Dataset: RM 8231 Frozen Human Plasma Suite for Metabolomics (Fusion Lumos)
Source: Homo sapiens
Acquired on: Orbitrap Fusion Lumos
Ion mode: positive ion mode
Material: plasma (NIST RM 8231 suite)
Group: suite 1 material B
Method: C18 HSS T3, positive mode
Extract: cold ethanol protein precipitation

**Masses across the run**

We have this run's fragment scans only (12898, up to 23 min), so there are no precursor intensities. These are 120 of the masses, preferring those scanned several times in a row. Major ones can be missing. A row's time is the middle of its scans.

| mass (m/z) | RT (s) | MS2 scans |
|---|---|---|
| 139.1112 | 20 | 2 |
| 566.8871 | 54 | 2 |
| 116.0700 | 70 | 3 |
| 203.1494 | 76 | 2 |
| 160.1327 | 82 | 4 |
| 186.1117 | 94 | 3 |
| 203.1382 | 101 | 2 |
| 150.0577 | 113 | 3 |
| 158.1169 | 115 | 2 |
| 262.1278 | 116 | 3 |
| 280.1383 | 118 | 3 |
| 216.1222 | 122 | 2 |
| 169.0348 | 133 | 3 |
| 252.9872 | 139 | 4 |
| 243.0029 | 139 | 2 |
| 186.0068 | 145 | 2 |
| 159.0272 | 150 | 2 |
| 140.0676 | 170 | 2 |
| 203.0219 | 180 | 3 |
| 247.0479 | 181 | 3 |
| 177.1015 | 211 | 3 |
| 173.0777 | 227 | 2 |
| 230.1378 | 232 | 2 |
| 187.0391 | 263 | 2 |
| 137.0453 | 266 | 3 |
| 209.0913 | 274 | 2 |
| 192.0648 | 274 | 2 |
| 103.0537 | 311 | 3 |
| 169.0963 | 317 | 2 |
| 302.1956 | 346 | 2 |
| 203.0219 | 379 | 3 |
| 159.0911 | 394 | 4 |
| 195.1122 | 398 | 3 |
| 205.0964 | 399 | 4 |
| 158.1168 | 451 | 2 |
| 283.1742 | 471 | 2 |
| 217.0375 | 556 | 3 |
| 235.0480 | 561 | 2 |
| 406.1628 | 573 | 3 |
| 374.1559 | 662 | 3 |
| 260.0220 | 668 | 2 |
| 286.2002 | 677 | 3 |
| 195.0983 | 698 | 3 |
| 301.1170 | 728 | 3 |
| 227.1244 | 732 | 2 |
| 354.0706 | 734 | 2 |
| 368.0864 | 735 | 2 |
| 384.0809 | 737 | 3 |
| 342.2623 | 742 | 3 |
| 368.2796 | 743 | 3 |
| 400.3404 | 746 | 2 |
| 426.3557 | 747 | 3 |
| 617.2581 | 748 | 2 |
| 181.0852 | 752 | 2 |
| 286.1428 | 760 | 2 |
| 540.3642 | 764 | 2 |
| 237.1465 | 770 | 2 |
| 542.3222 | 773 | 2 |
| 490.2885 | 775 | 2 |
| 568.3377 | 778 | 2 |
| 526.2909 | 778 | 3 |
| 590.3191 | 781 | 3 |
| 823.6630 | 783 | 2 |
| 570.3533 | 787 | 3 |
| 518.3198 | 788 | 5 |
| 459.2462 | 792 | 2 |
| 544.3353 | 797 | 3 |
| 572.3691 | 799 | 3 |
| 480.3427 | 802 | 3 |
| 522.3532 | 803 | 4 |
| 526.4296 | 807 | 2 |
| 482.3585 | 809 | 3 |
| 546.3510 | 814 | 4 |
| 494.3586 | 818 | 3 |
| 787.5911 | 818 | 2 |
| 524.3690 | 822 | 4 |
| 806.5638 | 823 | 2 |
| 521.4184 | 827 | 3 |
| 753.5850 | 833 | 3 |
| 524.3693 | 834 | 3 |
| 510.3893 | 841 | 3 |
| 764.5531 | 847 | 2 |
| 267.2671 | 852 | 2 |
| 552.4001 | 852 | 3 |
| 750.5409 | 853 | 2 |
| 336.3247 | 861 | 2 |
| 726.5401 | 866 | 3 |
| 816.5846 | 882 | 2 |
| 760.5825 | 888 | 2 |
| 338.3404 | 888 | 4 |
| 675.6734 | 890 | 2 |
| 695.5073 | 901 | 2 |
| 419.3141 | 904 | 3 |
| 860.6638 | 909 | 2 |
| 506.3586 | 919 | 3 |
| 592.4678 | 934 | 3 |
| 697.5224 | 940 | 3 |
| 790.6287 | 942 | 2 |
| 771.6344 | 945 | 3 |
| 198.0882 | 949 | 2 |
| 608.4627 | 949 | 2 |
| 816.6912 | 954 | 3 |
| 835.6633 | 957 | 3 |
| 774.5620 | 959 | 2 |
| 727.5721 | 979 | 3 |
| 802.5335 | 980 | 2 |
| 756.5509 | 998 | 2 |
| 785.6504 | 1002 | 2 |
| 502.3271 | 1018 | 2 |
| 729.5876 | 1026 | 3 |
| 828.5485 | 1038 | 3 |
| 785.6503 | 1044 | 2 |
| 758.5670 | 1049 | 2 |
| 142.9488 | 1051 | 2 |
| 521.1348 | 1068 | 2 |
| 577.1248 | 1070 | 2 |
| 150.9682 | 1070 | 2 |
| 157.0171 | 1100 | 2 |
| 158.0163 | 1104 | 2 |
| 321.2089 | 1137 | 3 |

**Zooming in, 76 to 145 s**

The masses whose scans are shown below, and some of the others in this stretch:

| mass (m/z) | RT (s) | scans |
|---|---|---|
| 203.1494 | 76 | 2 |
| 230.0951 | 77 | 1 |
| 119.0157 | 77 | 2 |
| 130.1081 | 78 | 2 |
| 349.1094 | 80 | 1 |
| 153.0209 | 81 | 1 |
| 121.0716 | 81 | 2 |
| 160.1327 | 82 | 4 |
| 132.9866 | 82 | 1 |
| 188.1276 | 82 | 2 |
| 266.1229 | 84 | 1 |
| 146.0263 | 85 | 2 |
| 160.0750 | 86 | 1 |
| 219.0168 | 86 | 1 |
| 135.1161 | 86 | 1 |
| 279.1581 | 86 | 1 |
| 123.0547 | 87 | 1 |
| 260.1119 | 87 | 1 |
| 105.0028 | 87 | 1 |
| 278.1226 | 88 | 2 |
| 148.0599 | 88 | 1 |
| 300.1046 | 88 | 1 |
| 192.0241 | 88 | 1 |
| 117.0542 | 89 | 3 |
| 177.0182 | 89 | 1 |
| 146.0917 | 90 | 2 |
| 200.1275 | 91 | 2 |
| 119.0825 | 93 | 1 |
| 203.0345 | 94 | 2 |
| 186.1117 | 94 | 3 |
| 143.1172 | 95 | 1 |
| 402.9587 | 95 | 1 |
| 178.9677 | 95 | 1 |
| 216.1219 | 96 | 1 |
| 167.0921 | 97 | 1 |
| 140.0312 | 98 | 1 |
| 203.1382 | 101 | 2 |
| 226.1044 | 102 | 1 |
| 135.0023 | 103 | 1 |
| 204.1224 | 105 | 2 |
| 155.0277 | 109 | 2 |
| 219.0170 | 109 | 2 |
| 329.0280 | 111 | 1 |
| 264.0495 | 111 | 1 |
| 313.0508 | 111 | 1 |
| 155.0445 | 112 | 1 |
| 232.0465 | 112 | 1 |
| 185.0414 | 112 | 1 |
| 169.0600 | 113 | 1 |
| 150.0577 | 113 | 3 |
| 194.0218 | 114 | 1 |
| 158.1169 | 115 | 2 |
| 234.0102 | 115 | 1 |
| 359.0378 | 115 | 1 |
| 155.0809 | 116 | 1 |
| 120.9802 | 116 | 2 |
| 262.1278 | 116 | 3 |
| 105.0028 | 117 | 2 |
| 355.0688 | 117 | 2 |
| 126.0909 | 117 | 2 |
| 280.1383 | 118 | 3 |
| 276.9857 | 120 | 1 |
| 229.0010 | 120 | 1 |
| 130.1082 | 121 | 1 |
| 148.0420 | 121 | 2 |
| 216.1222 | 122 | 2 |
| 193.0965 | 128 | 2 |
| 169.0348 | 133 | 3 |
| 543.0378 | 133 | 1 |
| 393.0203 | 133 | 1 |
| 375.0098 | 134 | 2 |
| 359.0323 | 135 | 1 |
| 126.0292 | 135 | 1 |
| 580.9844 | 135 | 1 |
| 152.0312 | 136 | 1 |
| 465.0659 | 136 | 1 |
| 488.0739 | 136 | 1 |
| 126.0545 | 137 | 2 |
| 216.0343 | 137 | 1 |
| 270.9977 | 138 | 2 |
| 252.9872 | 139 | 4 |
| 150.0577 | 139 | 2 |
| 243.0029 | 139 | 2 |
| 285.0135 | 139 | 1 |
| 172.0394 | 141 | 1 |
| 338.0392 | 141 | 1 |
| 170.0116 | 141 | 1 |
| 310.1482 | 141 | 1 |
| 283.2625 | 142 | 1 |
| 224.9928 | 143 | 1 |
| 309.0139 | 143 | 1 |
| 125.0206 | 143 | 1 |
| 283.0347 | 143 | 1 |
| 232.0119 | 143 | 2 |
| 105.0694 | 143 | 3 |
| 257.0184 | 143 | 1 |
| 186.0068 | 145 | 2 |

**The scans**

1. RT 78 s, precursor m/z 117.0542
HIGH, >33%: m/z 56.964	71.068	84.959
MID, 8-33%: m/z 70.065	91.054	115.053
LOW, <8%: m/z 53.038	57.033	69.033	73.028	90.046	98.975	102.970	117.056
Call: Small ions: 69.033 C4H5O+.

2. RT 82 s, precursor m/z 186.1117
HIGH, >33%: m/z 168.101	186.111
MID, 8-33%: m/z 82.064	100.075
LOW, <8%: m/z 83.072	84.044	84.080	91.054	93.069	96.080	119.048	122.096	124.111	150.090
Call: Level 3: C9H15NO3 | [M+H]+ | Ecgonine or isomer | CN1C2CCC1C(C(=O)O)C(O)C2. Class: Alkaloids and derivatives > Tropane alkaloids.
Assigned peaks:
- 82.064 C5H8N+
- 93.069 C7H9+ loss of C2H7NO3
- 100.075 C5H10NO+ loss of C4H6O2
- 124.111 C8H14N+ loss of CH2O3
- 168.101 C9H14NO2+ loss of H2O
- 186.111 C9H16NO3+ (precursor)

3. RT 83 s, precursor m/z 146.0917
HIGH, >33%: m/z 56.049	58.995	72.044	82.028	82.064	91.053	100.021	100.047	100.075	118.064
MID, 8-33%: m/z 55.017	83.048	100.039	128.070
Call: Ion formula C5H12N3O2+; adduct and structure open.

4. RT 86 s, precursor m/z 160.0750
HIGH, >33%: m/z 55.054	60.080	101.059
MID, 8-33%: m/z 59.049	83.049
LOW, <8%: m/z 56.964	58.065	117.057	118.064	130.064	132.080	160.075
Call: Ion formula C10H10NO+; adduct and structure open.

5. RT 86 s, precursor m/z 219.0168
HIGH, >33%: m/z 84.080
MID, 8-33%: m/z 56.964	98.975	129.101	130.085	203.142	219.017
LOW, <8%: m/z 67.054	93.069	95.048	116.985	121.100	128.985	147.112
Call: Small ions: 67.054 C5H7+.

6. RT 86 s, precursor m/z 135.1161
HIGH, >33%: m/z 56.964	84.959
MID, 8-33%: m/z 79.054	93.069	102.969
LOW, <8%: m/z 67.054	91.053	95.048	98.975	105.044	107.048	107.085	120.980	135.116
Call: Best ion formula, uncertain: C10H15+. This ion alone may not settle the call. Much of the strong signal is not assigned to this ion.

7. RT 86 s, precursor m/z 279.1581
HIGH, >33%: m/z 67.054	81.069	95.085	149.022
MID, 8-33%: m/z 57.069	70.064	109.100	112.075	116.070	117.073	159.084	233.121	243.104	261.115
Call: Small ions: 116.070 C5H10NO2+, 112.075 C6H10NO+, 109.100 C8H13+, 95.085 C7H11+, 81.069 C6H9+, 70.064 C4H8N+, 67.054 C5H7+, 57.069 C4H9+. Possible markers: 70.064 (proline immonium).

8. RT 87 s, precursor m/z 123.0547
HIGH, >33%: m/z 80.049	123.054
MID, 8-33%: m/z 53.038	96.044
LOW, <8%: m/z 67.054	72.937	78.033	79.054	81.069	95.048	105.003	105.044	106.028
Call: C6H6N2O, seen as [M+H]+. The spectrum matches Nicotinamide, NC(=O)c1cccnc1 (MSI level 2). Alternative with the same formula: Isonicotinamide (NC(=O)c1ccncc1). Compound class: Pyridines and derivatives.
Assigned peaks:
- 53.038 C4H5+ loss of C2H2N2O
- 78.033 C5H4N+ loss of CH3NO
- 80.049 C5H6N+ loss of HNCO
- 96.044 C5H6NO+ loss of HCN
- 105.044 C6H5N2+ loss of H2O
- 106.028 C6H4NO+ loss of NH3
- 123.054 C6H7N2O+ (precursor)

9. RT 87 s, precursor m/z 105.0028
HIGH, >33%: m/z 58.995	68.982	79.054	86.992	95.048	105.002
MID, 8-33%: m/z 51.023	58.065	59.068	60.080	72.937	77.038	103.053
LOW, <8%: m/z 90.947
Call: Losses from the precursor: H2O to 86.992, 2 H2O to 68.982.

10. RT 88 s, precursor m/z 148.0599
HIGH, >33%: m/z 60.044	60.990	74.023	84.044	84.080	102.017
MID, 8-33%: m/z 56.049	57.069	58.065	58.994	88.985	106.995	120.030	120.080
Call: Likely formula C5H9NO4 ([M+H]+, ion C5H10NO4+).

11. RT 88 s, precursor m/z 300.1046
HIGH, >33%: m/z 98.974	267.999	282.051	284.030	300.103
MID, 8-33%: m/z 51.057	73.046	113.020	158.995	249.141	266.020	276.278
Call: Ion formula C11H19NNaO7+; adduct and structure open. This ion alone may not settle the call.

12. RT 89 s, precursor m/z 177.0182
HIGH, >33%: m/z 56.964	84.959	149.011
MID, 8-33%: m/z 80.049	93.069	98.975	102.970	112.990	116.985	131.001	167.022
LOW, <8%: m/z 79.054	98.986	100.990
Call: Likely calcium adduct ion: CaC4H8N3ONa+.

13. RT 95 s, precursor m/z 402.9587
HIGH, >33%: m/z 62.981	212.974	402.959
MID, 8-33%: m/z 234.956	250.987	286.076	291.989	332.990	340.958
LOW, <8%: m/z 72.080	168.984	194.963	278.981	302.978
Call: Reads as inorganic or metal-containing ion.

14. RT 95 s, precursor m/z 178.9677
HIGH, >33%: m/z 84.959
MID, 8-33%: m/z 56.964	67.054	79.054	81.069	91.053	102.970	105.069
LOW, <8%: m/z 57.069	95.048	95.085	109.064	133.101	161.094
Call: Not annotated.

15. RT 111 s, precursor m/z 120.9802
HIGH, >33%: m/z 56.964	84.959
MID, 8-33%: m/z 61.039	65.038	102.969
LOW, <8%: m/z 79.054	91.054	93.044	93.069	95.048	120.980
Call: Likely calcium adduct ion: CaCH5O4+.

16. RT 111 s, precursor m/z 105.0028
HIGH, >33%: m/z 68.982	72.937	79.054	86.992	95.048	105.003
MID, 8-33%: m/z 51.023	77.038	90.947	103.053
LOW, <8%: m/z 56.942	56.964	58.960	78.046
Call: Losses from the precursor: H2O to 86.992, 2 H2O to 68.982, C2H6O to 58.960.

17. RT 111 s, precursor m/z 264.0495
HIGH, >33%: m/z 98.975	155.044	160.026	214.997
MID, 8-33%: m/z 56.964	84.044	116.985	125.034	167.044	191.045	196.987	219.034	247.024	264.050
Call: Small ions: 155.044 C6H7N2O3+, 125.034 C5H5N2O2+, 84.044 C4H6NO+. Possible markers: 84.044 (glutamate or glutamine fragment).

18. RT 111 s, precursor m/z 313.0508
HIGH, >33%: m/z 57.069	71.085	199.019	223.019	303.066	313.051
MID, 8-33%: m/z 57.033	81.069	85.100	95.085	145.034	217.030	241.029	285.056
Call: Best ion formula, uncertain: C12H14ClN4O2S+. This spectrum alone may not be enough to confirm it.
Ranked candidates for C12H13ClN4O2S [M+H]+:
- Cc1cc(C)nc(NS(=O)(=O)c2ccc(N)c(Cl)c2)n1 (39%)
- Cc1cc(C)nc(NS(=O)(=O)c2ccc(N)cc2Cl)n1 (3%)
- something else (58%)
Assigned peaks:
- 57.033 C3H5O+
- 57.069 C4H9+
- 71.085 C5H11+
- 81.069 C6H9+
- 95.085 C7H11+
- 241.029 C9H10ClN4S+ loss of C3H4O2
- 285.056 C11H14ClN4OS+ loss of CO
- 313.051 C12H14ClN4O2S+ (precursor)

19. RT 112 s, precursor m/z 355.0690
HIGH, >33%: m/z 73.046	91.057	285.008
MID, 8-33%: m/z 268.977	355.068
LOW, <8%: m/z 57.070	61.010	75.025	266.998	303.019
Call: Reads as siloxane background ion.

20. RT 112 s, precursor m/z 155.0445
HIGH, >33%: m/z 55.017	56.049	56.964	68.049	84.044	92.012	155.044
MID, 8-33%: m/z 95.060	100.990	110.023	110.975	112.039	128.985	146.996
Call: Likely formula C6H6N2O3 ([M+H]+, ion C6H7N2O3+).
Ranked candidates for C6H6N2O3 [M+H]+:
- 2-(2,4-dioxo-1H-pyrimidin-5-yl)acetaldehyde, O=CCc1c[nH]c(=O)[nH]c1=O (35%)
- 2-(2,4-dioxo-1H-pyrimidin-6-yl)acetaldehyde, O=CCc1cc(=O)[nH]c(=O)[nH]1 (4%)
- something else (61%)
Assigned peaks:
- 55.017 C3H3O+
- 56.049 C3H6N+ loss of C3HNO3
- 68.049 C4H6N+ loss of C2HNO3
- 84.044 C4H6NO+ loss of C2HNO2
- 110.023 C5H4NO2+ loss of CH3NO
- 112.039 C5H6NO2+ loss of HNCO
- 155.044 C6H7N2O3+ (precursor)

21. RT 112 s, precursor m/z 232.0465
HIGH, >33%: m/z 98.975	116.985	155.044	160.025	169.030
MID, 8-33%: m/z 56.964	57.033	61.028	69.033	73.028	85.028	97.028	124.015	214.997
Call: Small ions: 155.044 C6H7N2O3+, 97.028 C5H5O2+, 85.028 C4H5O2+, 73.028 C3H5O2+, 69.033 C4H5O+, 61.028 C2H5O2+, 57.033 C3H5O+.

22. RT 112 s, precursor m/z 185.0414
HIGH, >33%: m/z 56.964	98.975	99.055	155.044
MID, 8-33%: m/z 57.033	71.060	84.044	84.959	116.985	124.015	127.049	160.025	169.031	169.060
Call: Best ion formula, uncertain: C6H10NaO5+. A better scan would help confirm this. Much of the strong signal is not assigned to this ion.

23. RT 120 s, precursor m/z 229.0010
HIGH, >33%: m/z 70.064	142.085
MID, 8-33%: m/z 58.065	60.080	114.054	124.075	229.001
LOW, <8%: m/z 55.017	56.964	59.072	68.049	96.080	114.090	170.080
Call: Unassigned.

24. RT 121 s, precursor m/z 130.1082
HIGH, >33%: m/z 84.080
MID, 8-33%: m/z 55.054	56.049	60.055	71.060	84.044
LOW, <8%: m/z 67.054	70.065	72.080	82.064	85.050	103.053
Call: Likely formula C4H11N5 ([M+H]+, ion C4H12N5+). Much of the strong signal is not assigned to this ion.

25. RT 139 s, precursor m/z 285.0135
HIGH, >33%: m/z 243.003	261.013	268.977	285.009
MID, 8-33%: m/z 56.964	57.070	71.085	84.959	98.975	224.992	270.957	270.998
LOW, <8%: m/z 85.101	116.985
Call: Losses from the precursor: C2H2O to 243.003, C2H4O2 to 224.992. Small ions: 71.085 C5H11+, 57.070 C4H9+.

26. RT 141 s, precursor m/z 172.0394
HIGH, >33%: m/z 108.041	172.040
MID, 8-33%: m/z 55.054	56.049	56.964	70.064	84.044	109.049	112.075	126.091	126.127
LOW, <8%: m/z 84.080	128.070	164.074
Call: Likely Methionine, CSCCC(N)C(=O)O (C5H11NO2S, [M+Na]+). This ion alone may not settle the call.
Assigned peaks:
- 55.054 C4H7+
- 56.049 C3H6N+
- 70.064 C4H8N+
- 84.044 C4H6NO+
- 84.080 C5H10N+ loss of HNaO2S
- 108.041 C4H7NNaO+ loss of CH4OS
- 172.040 C5H11NNaO2S+ (precursor)

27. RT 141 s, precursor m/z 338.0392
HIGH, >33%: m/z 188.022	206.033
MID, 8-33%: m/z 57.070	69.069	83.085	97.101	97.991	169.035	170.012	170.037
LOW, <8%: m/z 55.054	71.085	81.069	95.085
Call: Formula candidates: C12H14NNaO7P+ 0.11. Small ions: 97.101 C7H13+, 95.085 C7H11+, 83.085 C6H11+, 81.069 C6H9+, 71.085 C5H11+, 69.069 C5H9+, 57.070 C4H9+, 55.054 C4H7+.

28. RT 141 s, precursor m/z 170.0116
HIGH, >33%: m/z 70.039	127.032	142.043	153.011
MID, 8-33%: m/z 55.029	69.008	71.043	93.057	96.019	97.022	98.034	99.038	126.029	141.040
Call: Small ions: 96.019 C3H2N3O+, 70.039 C2H4N3+, 69.008 C2HN2O+, 55.029 C2H3N2+.

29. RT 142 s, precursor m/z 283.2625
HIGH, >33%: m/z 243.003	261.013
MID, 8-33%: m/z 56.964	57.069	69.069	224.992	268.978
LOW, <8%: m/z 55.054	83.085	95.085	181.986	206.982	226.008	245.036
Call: Best ion formula, uncertain: C18H35O2+. A better scan would help confirm this. Much of the strong signal is not assigned to this ion.

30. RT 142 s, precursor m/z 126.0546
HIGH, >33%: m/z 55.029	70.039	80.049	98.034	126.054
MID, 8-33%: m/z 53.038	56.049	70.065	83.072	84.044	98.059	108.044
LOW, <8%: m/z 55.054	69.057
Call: Likely formula C6H7NO2 ([M+H]+, ion C6H8NO2+).

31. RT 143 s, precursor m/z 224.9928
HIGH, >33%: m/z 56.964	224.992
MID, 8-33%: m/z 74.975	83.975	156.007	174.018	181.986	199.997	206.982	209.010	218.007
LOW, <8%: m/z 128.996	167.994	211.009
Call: Likely calcium adduct ion: CaC5H5N4O4+.

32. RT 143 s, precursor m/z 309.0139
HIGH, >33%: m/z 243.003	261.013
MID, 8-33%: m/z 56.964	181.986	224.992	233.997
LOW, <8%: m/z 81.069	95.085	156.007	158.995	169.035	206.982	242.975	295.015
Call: Formula candidates: C9H11Cl2N4O4+ 0.10. Small ions: 95.085 C7H11+.

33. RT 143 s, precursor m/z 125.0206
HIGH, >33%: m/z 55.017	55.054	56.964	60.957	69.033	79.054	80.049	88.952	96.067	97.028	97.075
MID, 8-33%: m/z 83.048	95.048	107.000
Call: Best ion formula, uncertain: C4H6NaO3+. Much of the strong signal is not assigned to this ion.

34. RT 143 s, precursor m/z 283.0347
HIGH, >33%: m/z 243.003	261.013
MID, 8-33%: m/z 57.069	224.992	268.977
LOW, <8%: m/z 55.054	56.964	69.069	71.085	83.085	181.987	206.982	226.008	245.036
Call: Small ions: 71.085 C5H11+, 69.069 C5H9+, 57.069 C4H9+, 55.054 C4H7+.

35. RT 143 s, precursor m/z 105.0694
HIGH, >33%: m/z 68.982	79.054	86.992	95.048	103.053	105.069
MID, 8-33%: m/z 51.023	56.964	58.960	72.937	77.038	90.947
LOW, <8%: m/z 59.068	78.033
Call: Best ion formula, uncertain: C8H9+.

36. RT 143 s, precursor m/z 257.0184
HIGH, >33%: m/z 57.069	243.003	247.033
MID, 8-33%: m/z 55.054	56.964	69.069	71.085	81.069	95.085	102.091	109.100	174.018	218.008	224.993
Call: Losses from the precursor: CH4O to 224.993. Small ions: 81.069 C6H9+, 55.054 C4H7+.

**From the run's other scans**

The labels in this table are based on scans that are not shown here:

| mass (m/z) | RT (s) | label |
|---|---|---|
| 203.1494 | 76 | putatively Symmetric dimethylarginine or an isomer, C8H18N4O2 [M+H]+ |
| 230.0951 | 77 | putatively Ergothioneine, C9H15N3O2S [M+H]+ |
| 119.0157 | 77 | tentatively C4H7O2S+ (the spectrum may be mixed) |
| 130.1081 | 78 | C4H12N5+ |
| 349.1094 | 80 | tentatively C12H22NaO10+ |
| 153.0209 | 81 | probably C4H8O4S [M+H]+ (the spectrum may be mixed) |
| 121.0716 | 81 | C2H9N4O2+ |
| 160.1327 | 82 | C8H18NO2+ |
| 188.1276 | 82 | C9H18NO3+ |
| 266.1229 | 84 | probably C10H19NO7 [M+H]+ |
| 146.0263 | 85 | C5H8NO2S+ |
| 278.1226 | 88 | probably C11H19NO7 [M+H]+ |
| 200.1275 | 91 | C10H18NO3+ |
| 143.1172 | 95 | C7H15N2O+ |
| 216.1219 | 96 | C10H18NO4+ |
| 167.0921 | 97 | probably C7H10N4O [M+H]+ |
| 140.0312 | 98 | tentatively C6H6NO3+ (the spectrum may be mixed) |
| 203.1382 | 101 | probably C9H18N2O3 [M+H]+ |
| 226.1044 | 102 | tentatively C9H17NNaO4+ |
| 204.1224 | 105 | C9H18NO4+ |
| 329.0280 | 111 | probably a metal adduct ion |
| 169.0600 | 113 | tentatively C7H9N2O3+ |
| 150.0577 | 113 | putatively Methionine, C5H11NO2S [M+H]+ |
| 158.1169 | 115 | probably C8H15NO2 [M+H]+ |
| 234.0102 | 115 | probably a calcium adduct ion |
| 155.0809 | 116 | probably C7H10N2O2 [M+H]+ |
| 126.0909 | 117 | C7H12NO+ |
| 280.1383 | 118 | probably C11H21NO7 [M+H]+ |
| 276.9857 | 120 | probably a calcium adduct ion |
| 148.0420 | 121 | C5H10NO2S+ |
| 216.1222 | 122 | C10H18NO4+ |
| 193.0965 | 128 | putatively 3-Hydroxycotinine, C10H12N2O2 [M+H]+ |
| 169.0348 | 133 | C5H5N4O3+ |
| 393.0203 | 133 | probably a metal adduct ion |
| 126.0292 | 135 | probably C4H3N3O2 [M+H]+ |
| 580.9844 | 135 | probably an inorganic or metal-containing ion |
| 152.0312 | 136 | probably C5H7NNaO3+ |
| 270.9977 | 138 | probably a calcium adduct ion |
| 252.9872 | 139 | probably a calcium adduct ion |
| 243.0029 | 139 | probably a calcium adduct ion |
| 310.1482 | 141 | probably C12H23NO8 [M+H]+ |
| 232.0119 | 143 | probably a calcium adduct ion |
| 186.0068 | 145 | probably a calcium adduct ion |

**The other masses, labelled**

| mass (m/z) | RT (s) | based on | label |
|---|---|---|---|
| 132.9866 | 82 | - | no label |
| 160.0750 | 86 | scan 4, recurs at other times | probably C10H10NO+ (perhaps background, or a peak's tail) |
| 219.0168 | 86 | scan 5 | no label |
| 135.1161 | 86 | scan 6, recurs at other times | tentatively C10H15+ (the spectrum may be mixed) (perhaps background, or a peak's tail) |
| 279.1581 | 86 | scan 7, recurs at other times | no label (perhaps background, or a peak's tail) |
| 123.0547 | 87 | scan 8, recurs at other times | putatively Nicotinamide or an isomer, C6H6N2O [M+H]+ (perhaps background, or a peak's tail) |
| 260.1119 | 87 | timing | probably [M+H-H2O]+ of the molecule that gives 278.1226 (C11H19NO7) |
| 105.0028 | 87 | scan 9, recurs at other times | no label (perhaps background, or a peak's tail) |
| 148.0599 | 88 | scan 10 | probably C5H9NO4 [M+H]+ |
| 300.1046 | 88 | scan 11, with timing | probably [M+Na]+ of the molecule that gives 278.1226 (C11H19NO7) |
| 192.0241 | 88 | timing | probably [M+2Na-H]+ of the molecule that gives 148.0599 (C5H9NO4) |
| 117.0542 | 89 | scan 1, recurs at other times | no label (perhaps background, or a peak's tail) |
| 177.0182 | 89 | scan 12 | probably a calcium adduct ion |
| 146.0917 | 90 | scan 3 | probably C5H12N3O2+ |
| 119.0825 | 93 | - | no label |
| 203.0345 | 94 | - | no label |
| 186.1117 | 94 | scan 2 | tentatively Ecgonine or an isomer, C9H15NO3 [M+H]+ |
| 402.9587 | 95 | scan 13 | probably an inorganic or metal-containing ion |
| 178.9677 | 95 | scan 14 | no label |
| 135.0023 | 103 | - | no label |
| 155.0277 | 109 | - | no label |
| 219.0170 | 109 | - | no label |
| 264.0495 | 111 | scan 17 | no label |
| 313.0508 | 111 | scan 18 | tentatively C12H14ClN4O2S+ |
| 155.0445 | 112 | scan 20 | probably C6H6N2O3 [M+H]+ |
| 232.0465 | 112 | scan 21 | no label |
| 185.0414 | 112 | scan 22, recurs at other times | tentatively C6H10NaO5+ (the spectrum may be mixed) (perhaps background, or a peak's tail) |
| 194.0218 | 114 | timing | probably [M+2Na-H]+ of the molecule that gives 150.0577 (putatively Methionine) |
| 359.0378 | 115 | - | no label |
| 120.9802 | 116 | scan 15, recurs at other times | probably a calcium adduct ion (perhaps background, or a peak's tail) |
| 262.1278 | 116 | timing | probably [M+H-H2O]+ of the molecule that gives 280.1383 (C11H21NO7) |
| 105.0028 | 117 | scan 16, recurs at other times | no label (perhaps background, or a peak's tail) |
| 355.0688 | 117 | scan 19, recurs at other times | probably a siloxane background ion (perhaps background, or a peak's tail) |
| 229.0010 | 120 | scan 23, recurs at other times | no label (perhaps background, or a peak's tail) |
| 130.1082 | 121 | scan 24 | probably C4H11N5 [M+H]+ (the spectrum may be mixed) |
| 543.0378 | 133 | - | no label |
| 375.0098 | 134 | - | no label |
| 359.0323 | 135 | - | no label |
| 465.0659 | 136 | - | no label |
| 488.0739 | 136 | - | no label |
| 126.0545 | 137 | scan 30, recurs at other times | probably C6H7NO2 [M+H]+ (perhaps background, or a peak's tail) |
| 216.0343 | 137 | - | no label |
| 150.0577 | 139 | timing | probably [M+H]+ of the molecule that gives 172.0394 (likely Methionine) |
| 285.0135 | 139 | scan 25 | no label |
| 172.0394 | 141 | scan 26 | likely Methionine, C5H11NO2S [M+Na]+ |
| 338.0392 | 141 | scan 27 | no label |
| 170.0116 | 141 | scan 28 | no label |
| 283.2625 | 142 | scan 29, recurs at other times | tentatively C18H35O2+ (the spectrum may be mixed) (perhaps background, or a peak's tail) |
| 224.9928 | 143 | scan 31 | probably a calcium adduct ion |
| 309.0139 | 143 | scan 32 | no label |
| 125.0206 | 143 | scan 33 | tentatively C4H6NaO3+ (the spectrum may be mixed) |
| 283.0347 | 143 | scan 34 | no label |
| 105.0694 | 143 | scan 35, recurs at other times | tentatively C8H9+ (perhaps background, or a peak's tail) |
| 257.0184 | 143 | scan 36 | no label |

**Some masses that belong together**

- At 88 s, 3 masses probably come from one molecule, C11H19NO7: 278.1226 [M+H]+, 300.1046 [M+Na]+ and 260.1119 [M+H-H2O]+.
- At 88 s, 2 masses probably come from one molecule, C5H9NO4: 148.0599 [M+H]+ and 192.0241 [M+2Na-H]+.
- At 113 s, 2 masses probably come from one molecule, putatively Methionine (C5H11NO2S): 150.0577 [M+H]+ and 194.0218 [M+2Na-H]+.
- At 118 s, 2 masses probably come from one molecule, C11H21NO7: 280.1383 [M+H]+ and 262.1278 [M+H-H2O]+.
- At 141 s, 2 masses probably come from one molecule, likely Methionine (C5H11NO2S): 172.0394 [M+Na]+ and 150.0577 [M+H]+.